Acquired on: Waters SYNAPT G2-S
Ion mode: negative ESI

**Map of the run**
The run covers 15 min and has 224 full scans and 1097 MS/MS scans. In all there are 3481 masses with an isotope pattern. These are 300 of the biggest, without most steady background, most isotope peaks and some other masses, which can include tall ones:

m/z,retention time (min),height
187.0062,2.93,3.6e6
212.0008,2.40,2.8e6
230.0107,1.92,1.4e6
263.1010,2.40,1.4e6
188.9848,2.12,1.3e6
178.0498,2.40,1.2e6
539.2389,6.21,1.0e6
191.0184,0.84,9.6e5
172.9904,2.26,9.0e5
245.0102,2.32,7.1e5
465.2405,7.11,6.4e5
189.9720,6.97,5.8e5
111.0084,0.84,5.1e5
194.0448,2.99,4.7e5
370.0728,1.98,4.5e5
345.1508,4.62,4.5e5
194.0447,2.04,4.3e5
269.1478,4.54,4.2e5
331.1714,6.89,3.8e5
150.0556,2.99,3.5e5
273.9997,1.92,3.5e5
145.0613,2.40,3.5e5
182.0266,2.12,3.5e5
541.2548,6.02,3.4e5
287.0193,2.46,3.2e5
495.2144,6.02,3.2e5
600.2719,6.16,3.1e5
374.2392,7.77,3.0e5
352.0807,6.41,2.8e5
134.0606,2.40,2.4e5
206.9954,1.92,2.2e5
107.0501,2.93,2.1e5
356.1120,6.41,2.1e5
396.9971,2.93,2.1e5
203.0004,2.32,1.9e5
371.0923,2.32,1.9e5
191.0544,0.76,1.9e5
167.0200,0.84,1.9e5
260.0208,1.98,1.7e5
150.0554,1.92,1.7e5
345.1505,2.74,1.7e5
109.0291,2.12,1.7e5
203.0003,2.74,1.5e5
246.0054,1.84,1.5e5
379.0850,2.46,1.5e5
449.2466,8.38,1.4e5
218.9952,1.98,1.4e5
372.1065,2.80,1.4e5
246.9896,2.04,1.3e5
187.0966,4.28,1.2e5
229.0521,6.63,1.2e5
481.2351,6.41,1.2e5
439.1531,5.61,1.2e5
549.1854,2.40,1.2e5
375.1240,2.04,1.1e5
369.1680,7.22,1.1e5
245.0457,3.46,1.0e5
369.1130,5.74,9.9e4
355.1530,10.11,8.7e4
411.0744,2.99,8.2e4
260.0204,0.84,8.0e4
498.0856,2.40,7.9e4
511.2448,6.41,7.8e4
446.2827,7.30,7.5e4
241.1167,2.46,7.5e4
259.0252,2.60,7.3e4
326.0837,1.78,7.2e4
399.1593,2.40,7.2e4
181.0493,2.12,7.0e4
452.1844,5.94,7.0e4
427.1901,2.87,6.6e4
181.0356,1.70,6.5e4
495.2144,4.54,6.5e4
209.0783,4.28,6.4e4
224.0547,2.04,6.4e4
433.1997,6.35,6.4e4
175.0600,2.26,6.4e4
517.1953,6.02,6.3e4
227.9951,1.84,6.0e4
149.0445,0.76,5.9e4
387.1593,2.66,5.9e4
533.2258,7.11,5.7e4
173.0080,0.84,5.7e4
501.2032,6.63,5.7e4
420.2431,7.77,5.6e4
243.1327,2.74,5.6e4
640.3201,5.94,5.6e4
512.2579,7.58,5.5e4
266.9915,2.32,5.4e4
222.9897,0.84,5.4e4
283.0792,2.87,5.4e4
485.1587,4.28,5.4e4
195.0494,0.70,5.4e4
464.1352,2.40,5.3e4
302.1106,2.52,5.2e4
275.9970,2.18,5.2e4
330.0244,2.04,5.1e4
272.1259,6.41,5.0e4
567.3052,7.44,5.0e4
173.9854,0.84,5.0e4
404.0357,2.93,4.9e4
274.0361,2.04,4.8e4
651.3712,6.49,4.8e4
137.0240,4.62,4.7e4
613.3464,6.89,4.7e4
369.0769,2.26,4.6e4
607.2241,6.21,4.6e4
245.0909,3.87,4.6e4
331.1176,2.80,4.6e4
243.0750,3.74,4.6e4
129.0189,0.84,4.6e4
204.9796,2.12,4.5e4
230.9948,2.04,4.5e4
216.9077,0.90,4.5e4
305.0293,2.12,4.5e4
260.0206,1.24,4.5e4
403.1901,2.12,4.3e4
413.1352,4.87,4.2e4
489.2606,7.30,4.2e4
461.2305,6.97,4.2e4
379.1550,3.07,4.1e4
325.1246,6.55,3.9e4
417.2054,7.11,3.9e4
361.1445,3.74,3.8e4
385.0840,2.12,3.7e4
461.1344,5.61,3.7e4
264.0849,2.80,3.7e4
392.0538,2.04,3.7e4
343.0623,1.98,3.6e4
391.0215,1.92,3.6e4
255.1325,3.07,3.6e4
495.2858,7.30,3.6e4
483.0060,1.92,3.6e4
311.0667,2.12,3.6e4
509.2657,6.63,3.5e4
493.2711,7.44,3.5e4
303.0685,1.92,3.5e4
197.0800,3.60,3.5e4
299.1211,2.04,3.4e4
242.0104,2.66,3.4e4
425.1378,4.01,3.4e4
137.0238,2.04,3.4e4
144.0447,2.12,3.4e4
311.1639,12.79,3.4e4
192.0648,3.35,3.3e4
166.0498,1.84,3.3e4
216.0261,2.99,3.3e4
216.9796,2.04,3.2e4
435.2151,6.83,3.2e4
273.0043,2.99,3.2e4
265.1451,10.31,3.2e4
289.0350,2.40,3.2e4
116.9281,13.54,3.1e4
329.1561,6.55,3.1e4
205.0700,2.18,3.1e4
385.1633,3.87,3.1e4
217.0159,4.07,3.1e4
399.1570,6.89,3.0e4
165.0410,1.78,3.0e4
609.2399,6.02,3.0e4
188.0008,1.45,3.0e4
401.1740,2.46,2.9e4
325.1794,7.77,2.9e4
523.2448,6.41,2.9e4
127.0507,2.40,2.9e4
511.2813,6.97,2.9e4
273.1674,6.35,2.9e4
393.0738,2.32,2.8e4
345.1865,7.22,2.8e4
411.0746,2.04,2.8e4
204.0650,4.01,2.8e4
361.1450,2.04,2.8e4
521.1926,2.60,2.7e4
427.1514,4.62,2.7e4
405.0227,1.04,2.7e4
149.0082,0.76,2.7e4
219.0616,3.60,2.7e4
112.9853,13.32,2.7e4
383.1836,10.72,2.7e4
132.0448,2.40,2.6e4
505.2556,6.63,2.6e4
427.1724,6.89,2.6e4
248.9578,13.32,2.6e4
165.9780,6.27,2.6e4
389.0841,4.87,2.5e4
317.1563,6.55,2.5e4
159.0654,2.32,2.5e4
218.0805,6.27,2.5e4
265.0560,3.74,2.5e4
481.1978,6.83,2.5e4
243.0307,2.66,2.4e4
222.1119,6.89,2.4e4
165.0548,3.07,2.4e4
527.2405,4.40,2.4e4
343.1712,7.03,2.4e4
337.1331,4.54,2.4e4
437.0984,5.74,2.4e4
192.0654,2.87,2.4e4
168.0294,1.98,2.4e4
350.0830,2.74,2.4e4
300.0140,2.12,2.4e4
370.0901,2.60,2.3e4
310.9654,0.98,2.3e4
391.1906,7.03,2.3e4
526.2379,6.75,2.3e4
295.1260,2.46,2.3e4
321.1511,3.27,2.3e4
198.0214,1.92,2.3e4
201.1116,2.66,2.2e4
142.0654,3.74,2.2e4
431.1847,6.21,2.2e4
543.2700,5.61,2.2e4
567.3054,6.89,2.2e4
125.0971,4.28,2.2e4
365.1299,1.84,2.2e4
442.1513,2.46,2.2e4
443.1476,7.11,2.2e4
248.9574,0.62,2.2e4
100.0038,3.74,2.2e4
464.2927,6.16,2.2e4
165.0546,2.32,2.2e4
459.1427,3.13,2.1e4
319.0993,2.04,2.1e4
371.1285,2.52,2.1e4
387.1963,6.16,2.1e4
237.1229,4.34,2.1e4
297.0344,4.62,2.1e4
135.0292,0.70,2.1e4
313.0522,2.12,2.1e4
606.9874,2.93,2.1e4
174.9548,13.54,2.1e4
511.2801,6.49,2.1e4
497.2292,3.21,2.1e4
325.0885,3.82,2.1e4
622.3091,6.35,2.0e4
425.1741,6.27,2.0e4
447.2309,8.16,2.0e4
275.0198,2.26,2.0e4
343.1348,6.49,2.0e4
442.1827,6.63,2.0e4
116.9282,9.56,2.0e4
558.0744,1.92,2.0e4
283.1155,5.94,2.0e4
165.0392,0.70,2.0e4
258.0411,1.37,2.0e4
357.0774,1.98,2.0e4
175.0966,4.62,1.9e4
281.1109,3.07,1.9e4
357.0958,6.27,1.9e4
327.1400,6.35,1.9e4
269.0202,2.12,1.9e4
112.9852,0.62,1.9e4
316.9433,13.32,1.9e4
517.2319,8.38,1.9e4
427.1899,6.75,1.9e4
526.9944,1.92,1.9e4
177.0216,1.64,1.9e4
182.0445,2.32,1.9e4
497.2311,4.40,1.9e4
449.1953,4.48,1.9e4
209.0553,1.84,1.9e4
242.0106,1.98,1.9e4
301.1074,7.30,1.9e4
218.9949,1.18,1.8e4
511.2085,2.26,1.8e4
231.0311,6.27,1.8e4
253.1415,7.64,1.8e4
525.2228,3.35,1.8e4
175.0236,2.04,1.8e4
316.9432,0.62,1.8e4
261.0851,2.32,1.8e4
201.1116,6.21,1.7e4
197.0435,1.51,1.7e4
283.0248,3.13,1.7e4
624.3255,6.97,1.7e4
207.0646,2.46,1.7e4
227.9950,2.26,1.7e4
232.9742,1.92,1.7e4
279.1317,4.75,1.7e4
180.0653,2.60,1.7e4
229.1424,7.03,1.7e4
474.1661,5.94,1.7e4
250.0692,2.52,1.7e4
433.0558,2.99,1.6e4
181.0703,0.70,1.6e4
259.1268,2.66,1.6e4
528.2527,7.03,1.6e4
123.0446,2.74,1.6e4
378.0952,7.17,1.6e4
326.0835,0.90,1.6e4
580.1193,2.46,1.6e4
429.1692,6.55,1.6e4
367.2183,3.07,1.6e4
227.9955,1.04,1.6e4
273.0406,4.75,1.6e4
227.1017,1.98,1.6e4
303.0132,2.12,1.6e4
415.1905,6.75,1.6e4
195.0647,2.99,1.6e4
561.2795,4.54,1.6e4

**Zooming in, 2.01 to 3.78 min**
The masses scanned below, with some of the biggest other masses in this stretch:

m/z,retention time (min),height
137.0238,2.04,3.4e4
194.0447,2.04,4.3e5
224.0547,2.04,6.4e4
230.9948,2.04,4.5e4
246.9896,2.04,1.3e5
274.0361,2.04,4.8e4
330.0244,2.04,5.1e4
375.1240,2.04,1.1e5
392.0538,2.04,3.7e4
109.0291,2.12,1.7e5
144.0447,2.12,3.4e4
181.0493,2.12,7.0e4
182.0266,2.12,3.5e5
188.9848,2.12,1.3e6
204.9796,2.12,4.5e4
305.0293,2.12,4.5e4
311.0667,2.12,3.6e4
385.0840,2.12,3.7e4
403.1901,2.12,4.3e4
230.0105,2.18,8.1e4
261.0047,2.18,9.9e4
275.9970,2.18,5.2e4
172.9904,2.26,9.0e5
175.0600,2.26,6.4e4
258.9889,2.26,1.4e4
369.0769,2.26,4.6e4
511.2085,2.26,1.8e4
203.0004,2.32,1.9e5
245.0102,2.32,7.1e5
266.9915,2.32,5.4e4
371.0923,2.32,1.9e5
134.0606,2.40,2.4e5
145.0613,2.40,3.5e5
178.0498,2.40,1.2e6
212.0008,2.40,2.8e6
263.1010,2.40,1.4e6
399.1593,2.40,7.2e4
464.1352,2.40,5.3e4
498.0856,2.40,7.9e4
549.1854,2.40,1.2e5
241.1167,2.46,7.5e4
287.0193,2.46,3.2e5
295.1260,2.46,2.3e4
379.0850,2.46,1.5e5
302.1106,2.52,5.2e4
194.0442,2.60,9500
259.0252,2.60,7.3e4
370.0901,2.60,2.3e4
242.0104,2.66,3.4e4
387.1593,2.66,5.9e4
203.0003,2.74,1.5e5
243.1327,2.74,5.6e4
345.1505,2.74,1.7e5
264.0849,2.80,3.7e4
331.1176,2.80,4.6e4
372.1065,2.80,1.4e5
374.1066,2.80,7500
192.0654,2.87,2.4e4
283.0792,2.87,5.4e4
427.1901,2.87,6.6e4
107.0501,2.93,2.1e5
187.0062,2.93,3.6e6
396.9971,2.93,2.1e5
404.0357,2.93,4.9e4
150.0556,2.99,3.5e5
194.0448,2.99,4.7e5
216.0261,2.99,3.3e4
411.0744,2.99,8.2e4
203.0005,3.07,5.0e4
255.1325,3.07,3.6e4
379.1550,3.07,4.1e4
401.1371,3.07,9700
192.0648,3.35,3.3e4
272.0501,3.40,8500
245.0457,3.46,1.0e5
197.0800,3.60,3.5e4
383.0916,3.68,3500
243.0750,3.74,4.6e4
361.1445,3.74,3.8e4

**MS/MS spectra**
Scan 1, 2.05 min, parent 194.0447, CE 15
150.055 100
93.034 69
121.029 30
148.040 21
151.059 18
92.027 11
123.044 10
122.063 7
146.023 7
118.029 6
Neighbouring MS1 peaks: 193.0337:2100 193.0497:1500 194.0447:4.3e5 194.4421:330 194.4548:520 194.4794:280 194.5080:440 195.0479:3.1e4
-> The ion is C9H8NO4-. Confidence 1.00. Class: Benzene and substituted derivatives.
Peaks:
  93.034 C6H5O- (C3H3NO3 lost)
  118.029 C7H4NO- (C2H4O3 lost)
  121.029 C7H5O2- (C2H3NO2 lost)
  123.044 C7H7O2- (C2HNO2 lost)
  148.040 C8H6NO2- (CH2O2 lost)
  150.055 C8H8NO2- (CO2 lost)

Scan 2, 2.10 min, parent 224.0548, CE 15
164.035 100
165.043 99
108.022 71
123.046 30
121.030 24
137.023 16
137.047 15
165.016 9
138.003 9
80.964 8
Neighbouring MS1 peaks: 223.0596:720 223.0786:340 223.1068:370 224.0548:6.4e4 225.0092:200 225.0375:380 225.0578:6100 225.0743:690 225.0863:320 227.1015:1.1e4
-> Neutral losses: C2H4O2 to 164.035. Ranked ion formulas (unconfirmed): C10H10NO5- 0.75. Top candidate: [M-H]- of C10H11NO5. Under C10H10NO5-: fragment formulas: 164.035 C8H6NO3-, 123.046 C7H7O2-, 121.030 C7H5O2-. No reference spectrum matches.

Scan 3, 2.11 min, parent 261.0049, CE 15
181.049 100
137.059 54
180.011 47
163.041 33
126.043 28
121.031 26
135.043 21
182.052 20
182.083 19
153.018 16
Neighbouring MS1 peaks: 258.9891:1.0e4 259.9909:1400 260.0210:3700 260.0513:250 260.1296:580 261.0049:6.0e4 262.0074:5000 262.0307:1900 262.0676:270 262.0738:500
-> The ion is C9H9O7S-. This scan alone may not settle the call.

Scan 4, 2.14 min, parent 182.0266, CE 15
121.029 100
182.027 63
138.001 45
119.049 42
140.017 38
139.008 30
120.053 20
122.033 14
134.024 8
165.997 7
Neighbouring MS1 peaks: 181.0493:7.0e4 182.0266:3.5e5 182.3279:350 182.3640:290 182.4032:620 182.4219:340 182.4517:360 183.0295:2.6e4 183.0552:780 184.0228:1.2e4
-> Tentative composition C8H8NO2S-. Confidence 0.64.
Peaks:
  119.049 C8H7O- (HNOS lost)
  121.029 C7H5O2- (CH3NS lost)
  134.024 C7H4NO2- (CH4S lost)
  138.001 C6H4NOS- (C2H4O lost)
  140.017 C6H6NOS- (C2H2O lost)
  165.997 C7H4NO2S- (CH4 lost)
  182.027 C8H8NO2S- (precursor)

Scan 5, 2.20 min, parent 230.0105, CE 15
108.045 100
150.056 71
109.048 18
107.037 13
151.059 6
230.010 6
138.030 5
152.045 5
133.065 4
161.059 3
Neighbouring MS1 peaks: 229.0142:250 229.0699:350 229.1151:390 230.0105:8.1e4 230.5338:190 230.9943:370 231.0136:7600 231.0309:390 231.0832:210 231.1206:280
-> [M-H]- of C8H9NO5S, probably 2-Hydroxyacetanilide sulfate, CC(=O)Nc1ccccc1OS(=O)(=O)O. Confidence 0.75. Class: Organic sulfuric acids and derivatives.
Candidates for C8H9NO5S [M-H]-, with the chance of each:
  2-Hydroxyacetanilide sulfate, CC(=O)Nc1ccccc1OS(=O)(=O)O, p=0.75
  none of these, p=0.25
Peaks:
  108.045 C6H6NO- (C2H2O4S lost)
  150.056 C8H8NO2- from *Oc1ccccc1NC(C)=O

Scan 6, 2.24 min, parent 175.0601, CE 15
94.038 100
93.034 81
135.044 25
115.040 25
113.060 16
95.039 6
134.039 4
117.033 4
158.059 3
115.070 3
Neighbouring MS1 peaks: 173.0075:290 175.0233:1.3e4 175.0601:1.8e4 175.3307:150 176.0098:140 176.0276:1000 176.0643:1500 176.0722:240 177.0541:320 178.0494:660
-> The ion is C7H11O5-.

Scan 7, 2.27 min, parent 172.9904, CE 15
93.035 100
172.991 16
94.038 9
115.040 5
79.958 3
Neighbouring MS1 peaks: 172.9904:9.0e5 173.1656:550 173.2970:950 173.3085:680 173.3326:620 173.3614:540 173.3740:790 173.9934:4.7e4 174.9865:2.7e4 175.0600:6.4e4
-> The ion is C6H5O4S-. Confidence 1.00. Class: Organic sulfuric acids and derivatives.
Peaks:
  93.035 C6H5O- (SO3 lost)
  172.991 C6H5O4S- (precursor)

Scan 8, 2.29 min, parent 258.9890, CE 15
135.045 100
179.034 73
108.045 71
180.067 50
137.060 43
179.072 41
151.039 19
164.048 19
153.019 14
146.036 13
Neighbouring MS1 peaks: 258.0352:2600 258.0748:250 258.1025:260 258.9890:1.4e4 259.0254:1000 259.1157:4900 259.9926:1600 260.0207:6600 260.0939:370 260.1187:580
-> Neutral losses: SO3 to 179.034. No confident formula. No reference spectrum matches.

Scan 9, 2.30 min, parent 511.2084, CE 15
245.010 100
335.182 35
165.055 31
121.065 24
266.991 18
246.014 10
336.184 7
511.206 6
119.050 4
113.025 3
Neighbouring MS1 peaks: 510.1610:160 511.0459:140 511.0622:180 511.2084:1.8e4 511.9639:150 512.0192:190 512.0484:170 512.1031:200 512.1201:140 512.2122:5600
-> Ranked ion formulas (unconfirmed): C27H31N2O8- 0.14. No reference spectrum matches.

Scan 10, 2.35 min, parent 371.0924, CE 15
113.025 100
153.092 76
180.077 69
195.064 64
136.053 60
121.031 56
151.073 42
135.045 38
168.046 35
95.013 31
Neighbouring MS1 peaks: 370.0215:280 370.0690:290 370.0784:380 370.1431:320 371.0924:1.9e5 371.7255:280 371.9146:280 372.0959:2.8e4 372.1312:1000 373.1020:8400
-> No confident formula. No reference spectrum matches.

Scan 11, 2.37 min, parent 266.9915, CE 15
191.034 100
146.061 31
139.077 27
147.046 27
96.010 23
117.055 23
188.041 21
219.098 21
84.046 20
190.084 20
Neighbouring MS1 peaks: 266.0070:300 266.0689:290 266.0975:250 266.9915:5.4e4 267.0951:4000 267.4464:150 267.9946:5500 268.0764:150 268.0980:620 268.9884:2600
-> No confident formula. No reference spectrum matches.

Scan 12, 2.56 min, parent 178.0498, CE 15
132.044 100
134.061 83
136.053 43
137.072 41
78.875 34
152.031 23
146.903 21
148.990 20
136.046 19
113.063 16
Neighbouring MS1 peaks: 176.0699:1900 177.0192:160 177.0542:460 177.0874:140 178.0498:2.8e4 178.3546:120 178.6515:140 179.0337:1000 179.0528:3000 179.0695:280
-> The ion is C9H8NO3-. This scan alone may not settle the call. Confidence 0.91.
Peaks:
  132.044 C8H6NO- (CH2O2 lost)
  134.061 C8H8NO- (CO2 lost)

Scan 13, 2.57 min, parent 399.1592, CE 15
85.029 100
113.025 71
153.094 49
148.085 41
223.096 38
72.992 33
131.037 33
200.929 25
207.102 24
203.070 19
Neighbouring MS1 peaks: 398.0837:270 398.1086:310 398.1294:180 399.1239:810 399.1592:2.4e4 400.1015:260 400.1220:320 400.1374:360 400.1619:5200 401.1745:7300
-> No confident formula. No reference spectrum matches.

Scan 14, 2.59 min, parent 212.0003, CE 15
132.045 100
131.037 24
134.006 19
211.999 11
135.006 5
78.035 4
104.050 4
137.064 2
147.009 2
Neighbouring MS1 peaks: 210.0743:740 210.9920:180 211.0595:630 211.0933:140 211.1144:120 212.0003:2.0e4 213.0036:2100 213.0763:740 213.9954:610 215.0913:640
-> Tentatively Indoxyl sulfate, O=S(=O)(O)Oc1c[nH]c2ccccc12 (C8H7NO4S, [M-H]-). Confidence 0.54.
Candidates for C8H7NO4S [M-H]-, with the chance of each:
  Indoxyl sulfate, O=S(=O)(O)Oc1c[nH]c2ccccc12, p=0.54
  none of these, p=0.46
Peaks:
  78.035 C5H4N- (C3H2O4S lost)
  132.045 C8H6NO- (SO3 lost)
  134.006 C7H4NS- (CH2O4 lost)

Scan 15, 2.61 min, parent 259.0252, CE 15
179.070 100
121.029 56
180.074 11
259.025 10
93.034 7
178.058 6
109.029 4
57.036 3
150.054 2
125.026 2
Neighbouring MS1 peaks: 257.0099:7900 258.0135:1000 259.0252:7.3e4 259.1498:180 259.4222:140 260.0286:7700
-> Ion C10H11O6S-, likely [M-H]- of C10H12O6S; structure open. Confidence 0.97. Class: Organic sulfuric acids and derivatives.
Candidates for C10H12O6S [M-H]-, with the chance of each:
  CC(=O)CCc1ccc(OS(=O)(=O)O)c(O)c1 (in silico), p=0.06
  CC(=O)CCc1ccc(O)c(OS(=O)(=O)O)c1 (in silico), p=0.05
  none of these, p=0.89
Peaks:
  93.034 C6H5O- (C4H6O5S lost)
  121.029 C7H5O2- (C3H6O4S lost)
  179.070 C10H11O3- (SO3 lost)

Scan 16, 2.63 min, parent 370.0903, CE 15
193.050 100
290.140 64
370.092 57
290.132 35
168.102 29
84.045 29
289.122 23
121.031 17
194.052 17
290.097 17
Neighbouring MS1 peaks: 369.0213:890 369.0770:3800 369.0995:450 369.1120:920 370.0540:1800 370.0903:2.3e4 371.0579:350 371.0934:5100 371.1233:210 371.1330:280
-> Neutral losses: SO3 to 290.132. No confident formula. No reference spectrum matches.

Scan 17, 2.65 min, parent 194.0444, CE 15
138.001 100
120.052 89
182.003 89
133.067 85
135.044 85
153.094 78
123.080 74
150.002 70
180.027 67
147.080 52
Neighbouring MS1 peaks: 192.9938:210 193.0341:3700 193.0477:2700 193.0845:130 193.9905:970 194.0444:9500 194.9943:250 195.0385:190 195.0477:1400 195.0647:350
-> Tentative composition C9H8NO4-. This scan alone may not settle the call. Much of the strong signal is not assigned to this ion.

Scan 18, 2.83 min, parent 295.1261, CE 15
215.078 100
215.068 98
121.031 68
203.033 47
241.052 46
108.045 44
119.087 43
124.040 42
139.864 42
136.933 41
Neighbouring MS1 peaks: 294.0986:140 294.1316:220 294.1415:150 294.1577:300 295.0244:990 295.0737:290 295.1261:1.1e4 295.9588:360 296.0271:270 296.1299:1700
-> No confident formula. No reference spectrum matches.

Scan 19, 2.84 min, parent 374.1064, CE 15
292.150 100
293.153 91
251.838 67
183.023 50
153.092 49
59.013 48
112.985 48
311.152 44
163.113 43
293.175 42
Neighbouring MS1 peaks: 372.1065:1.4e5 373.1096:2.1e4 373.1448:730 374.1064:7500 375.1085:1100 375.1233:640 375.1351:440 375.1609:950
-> No confident formula. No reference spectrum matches.

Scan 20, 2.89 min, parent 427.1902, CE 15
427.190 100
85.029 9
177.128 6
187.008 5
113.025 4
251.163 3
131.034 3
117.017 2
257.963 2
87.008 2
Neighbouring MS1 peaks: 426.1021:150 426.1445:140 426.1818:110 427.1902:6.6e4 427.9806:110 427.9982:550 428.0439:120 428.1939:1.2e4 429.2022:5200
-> No confident formula. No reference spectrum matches.

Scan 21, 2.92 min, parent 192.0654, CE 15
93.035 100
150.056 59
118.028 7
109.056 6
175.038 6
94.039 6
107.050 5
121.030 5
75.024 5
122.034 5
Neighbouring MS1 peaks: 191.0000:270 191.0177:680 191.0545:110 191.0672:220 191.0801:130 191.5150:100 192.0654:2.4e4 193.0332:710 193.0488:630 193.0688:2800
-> Ion C10H10NO3-, likely [M-H]- of C10H11NO3; structure open. Confidence 0.74.
Peaks:
  93.035 C6H5O- (C4H5NO2 lost)
  107.050 C7H7O- (C3H3NO2 lost)
  121.030 C7H5O2- (C3H5NO lost)
  150.056 C8H8NO2- (C2H2O lost)

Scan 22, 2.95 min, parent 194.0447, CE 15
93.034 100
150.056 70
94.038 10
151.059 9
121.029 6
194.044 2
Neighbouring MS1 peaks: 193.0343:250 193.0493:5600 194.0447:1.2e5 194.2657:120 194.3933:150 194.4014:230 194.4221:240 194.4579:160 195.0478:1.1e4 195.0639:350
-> The ion is C9H8NO4-. Confidence 1.00. Class: Carboxylic acids and derivatives.
Peaks:
  93.034 C6H5O- (C3H3NO3 lost)
  121.029 C7H5O2- (C2H3NO2 lost)
  150.056 C8H8NO2- (CO2 lost)

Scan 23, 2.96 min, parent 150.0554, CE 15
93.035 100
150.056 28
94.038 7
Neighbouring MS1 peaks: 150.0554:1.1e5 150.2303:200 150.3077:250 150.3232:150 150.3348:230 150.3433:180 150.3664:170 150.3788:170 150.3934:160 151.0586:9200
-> Appears at about the same time as scan 22, whose fragments include this mass, so it may be a piece broken off in the ion source. Without that clue: The ion is C8H8NO2-. Confidence 1.00.
Peaks:
  93.035 C6H5O- (C2H3NO lost)
  150.056 C8H8NO2- (precursor)

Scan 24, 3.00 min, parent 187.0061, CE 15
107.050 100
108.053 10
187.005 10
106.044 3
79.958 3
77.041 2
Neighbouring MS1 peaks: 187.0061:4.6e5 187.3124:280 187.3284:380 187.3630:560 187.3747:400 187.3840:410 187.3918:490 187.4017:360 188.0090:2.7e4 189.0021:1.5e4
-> The ion is C7H7O4S-. This scan alone may not settle the call. Confidence 0.96.
Peaks:
  107.050 C7H7O- (SO3 lost)
  187.005 C7H7O4S- (precursor)

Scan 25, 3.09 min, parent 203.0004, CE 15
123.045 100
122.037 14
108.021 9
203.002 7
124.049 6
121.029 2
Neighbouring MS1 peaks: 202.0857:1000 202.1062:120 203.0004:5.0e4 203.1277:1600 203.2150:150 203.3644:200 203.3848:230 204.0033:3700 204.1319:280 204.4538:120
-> Ion C7H7O5S-, likely [M-H]- of C7H8O5S; structure open. Confidence 0.97. Class: Organic sulfuric acids and derivatives.
Candidates for C7H8O5S [M-H]-, with the chance of each:
  2-Methoxyphenol sulfate, COc1ccccc1OS(=O)(=O)O, p=0.26
  3-Methoxyphenol sulfate, COc1cccc(OS(=O)(=O)O)c1, p=0.07
  none of these, p=0.67
Peaks:
  123.045 C7H7O2- (SO3 lost)
  203.002 C7H7O5S- (precursor)

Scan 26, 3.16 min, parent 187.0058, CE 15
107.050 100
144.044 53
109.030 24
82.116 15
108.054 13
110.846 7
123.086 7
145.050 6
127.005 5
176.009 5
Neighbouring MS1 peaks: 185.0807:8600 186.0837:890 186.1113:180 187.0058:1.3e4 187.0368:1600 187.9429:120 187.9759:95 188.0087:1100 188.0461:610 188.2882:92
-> Ion C7H7O4S-, likely [M-H]- of C7H8O4S; structure open. This scan alone may not settle the call. Confidence 0.90.
Candidates for C7H8O4S [M-H]-, with the chance of each:
  (3-methylphenyl) hydrogen sulfate, Cc1cccc(OS(=O)(=O)O)c1, p=0.08
  p-Cresol sulfate, Cc1ccc(OS(=O)(=O)O)cc1, p=0.06
  none of these, p=0.86
Peaks:
  107.050 C7H7O- (SO3 lost)
  109.030 C6H5O2- (CH2O2S lost)
  127.005 C5H3O4- (C2H4S lost)

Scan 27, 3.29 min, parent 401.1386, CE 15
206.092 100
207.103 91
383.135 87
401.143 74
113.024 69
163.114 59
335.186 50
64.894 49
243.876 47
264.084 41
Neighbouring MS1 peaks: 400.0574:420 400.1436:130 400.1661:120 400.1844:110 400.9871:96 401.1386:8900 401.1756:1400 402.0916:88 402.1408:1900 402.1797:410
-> No confident formula. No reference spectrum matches.

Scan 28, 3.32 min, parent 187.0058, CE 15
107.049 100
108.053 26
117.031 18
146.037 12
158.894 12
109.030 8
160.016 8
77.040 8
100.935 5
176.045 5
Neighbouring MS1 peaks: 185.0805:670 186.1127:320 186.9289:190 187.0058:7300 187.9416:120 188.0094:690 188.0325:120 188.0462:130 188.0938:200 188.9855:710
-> [M-H]- of C7H8O4S, probably p-Cresol sulfate, Cc1ccc(OS(=O)(=O)O)cc1. Confidence 0.78. Class: Organic sulfuric acids and derivatives. This scan alone may not settle the call.
Candidates for C7H8O4S [M-H]-, with the chance of each:
  p-Cresol sulfate, Cc1ccc(OS(=O)(=O)O)cc1, p=0.78
  none of these, p=0.22
Peaks:
  77.040 C6H5- (CH2O4S lost)
  107.049 C7H7O- from *Oc1ccc(C)cc1
  109.030 C6H5O2- (CH2O2S lost)

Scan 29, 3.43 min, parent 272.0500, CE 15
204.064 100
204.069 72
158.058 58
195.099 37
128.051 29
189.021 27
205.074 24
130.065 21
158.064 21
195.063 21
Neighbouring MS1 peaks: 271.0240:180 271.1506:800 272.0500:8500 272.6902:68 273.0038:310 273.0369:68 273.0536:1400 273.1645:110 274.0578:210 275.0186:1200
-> No confident formula. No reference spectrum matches.

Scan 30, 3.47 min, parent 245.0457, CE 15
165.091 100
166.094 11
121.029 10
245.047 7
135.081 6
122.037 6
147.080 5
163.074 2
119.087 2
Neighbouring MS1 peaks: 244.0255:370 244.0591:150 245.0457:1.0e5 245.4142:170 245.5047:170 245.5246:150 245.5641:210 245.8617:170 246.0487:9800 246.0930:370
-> Neutral losses: SO3 to 165.091. No confident formula. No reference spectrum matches.

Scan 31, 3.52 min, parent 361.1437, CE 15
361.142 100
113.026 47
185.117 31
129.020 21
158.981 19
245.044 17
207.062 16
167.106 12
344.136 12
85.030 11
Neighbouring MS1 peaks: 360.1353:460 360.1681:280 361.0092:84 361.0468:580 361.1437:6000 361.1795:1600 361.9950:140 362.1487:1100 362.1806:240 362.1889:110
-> No confident formula. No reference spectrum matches.

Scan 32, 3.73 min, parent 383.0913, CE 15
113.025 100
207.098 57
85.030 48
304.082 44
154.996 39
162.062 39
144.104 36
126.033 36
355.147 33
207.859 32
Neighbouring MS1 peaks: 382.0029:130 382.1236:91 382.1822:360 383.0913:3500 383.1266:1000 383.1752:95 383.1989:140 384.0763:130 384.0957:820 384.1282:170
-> Ranked ion formulas (unconfirmed): C16H19N2O7S- 0.30. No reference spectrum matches.

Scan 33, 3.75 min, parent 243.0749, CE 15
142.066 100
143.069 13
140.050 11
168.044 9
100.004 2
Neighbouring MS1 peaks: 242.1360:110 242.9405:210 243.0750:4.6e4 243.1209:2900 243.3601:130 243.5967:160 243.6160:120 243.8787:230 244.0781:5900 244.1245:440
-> Ion C13H11N2O3-, likely [M-H]- of C13H12N2O3; structure open. Confidence 0.97.
Candidates for C13H12N2O3 [M-H]-, with the chance of each:
  Indolyl-3-acryloylglycine, O=C(O)CNC(=O)C=Cc1c[nH]c2ccccc12, p=0.30
  2-[3-(1H-indol-2-yl)prop-2-enoylamino]acetic acid, O=C(O)CNC(=O)C=Cc1cc2ccccc2[nH]1, p=0.28
  none of these, p=0.42
Peaks:
  140.050 C10H6N- (C3H5NO3 lost)
  142.066 C10H8N- (C3H3NO3 lost)

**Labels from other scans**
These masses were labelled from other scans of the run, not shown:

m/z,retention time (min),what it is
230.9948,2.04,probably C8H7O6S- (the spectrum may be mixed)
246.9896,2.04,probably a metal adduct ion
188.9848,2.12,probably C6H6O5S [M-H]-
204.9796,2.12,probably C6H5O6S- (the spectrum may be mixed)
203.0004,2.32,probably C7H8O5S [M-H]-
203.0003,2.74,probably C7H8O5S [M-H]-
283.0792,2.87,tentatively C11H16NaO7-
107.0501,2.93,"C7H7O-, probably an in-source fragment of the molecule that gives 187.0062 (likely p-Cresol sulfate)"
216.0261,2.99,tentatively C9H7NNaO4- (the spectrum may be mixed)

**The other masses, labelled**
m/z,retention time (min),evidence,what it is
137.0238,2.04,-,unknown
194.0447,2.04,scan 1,C9H8NO4-
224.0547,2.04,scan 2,unknown
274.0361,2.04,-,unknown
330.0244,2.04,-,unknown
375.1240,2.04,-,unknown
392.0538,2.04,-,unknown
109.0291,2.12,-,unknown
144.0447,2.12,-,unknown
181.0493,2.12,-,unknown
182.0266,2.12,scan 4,tentatively C8H8NO2S-
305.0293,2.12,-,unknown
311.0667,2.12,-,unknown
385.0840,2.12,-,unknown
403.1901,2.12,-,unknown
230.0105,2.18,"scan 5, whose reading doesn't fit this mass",unknown
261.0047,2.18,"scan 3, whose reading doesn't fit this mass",unknown
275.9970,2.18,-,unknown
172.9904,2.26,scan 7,C6H5O4S-
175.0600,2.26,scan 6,probably C7H11O5-
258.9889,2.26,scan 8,unknown
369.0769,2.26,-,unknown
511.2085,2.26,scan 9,unknown
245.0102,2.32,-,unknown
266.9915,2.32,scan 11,unknown
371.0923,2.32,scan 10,unknown
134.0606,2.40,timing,probably an in-source fragment of the molecule that gives 178.0498 (C9H8NO3-)
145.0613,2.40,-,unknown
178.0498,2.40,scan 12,probably C9H8NO3-
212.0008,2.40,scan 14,"tentatively Indoxyl sulfate, C8H7NO4S [M-H]-"
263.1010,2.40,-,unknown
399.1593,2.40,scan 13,unknown
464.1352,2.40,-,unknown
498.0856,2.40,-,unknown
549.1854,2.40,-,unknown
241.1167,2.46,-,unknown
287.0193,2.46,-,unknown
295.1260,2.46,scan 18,unknown
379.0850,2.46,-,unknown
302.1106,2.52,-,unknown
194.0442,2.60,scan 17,tentatively C9H8NO4- (the spectrum may be mixed)
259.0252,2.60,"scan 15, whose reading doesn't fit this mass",unknown
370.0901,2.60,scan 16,unknown
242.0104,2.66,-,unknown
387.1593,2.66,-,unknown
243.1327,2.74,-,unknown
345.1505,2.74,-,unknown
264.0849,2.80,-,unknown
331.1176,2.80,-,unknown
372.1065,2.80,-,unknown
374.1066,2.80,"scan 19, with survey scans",probably an isotope peak of 372.1065
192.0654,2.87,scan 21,probably C10H11NO3 [M-H]-
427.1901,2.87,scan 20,unknown
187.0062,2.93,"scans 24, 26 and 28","likely p-Cresol sulfate, C7H8O4S [M-H]-"
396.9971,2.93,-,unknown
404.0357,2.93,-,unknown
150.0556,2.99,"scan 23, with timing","C8H8NO2-, probably an in-source fragment of the molecule that gives 194.0448 (C9H8NO4-)"
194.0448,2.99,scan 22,C9H8NO4-
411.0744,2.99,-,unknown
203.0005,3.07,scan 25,probably C7H8O5S [M-H]-
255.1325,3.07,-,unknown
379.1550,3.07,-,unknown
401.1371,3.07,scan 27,unknown
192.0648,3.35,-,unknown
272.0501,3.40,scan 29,unknown
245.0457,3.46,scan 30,unknown
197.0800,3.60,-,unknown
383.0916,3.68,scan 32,unknown
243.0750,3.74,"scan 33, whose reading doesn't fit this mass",unknown
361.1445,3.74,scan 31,unknown

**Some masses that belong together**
- At 2.93 min, 2 masses probably come from one molecule, likely p-Cresol sulfate (C7H8O4S): 187.0062 [M-H]- and 107.0501 fragment.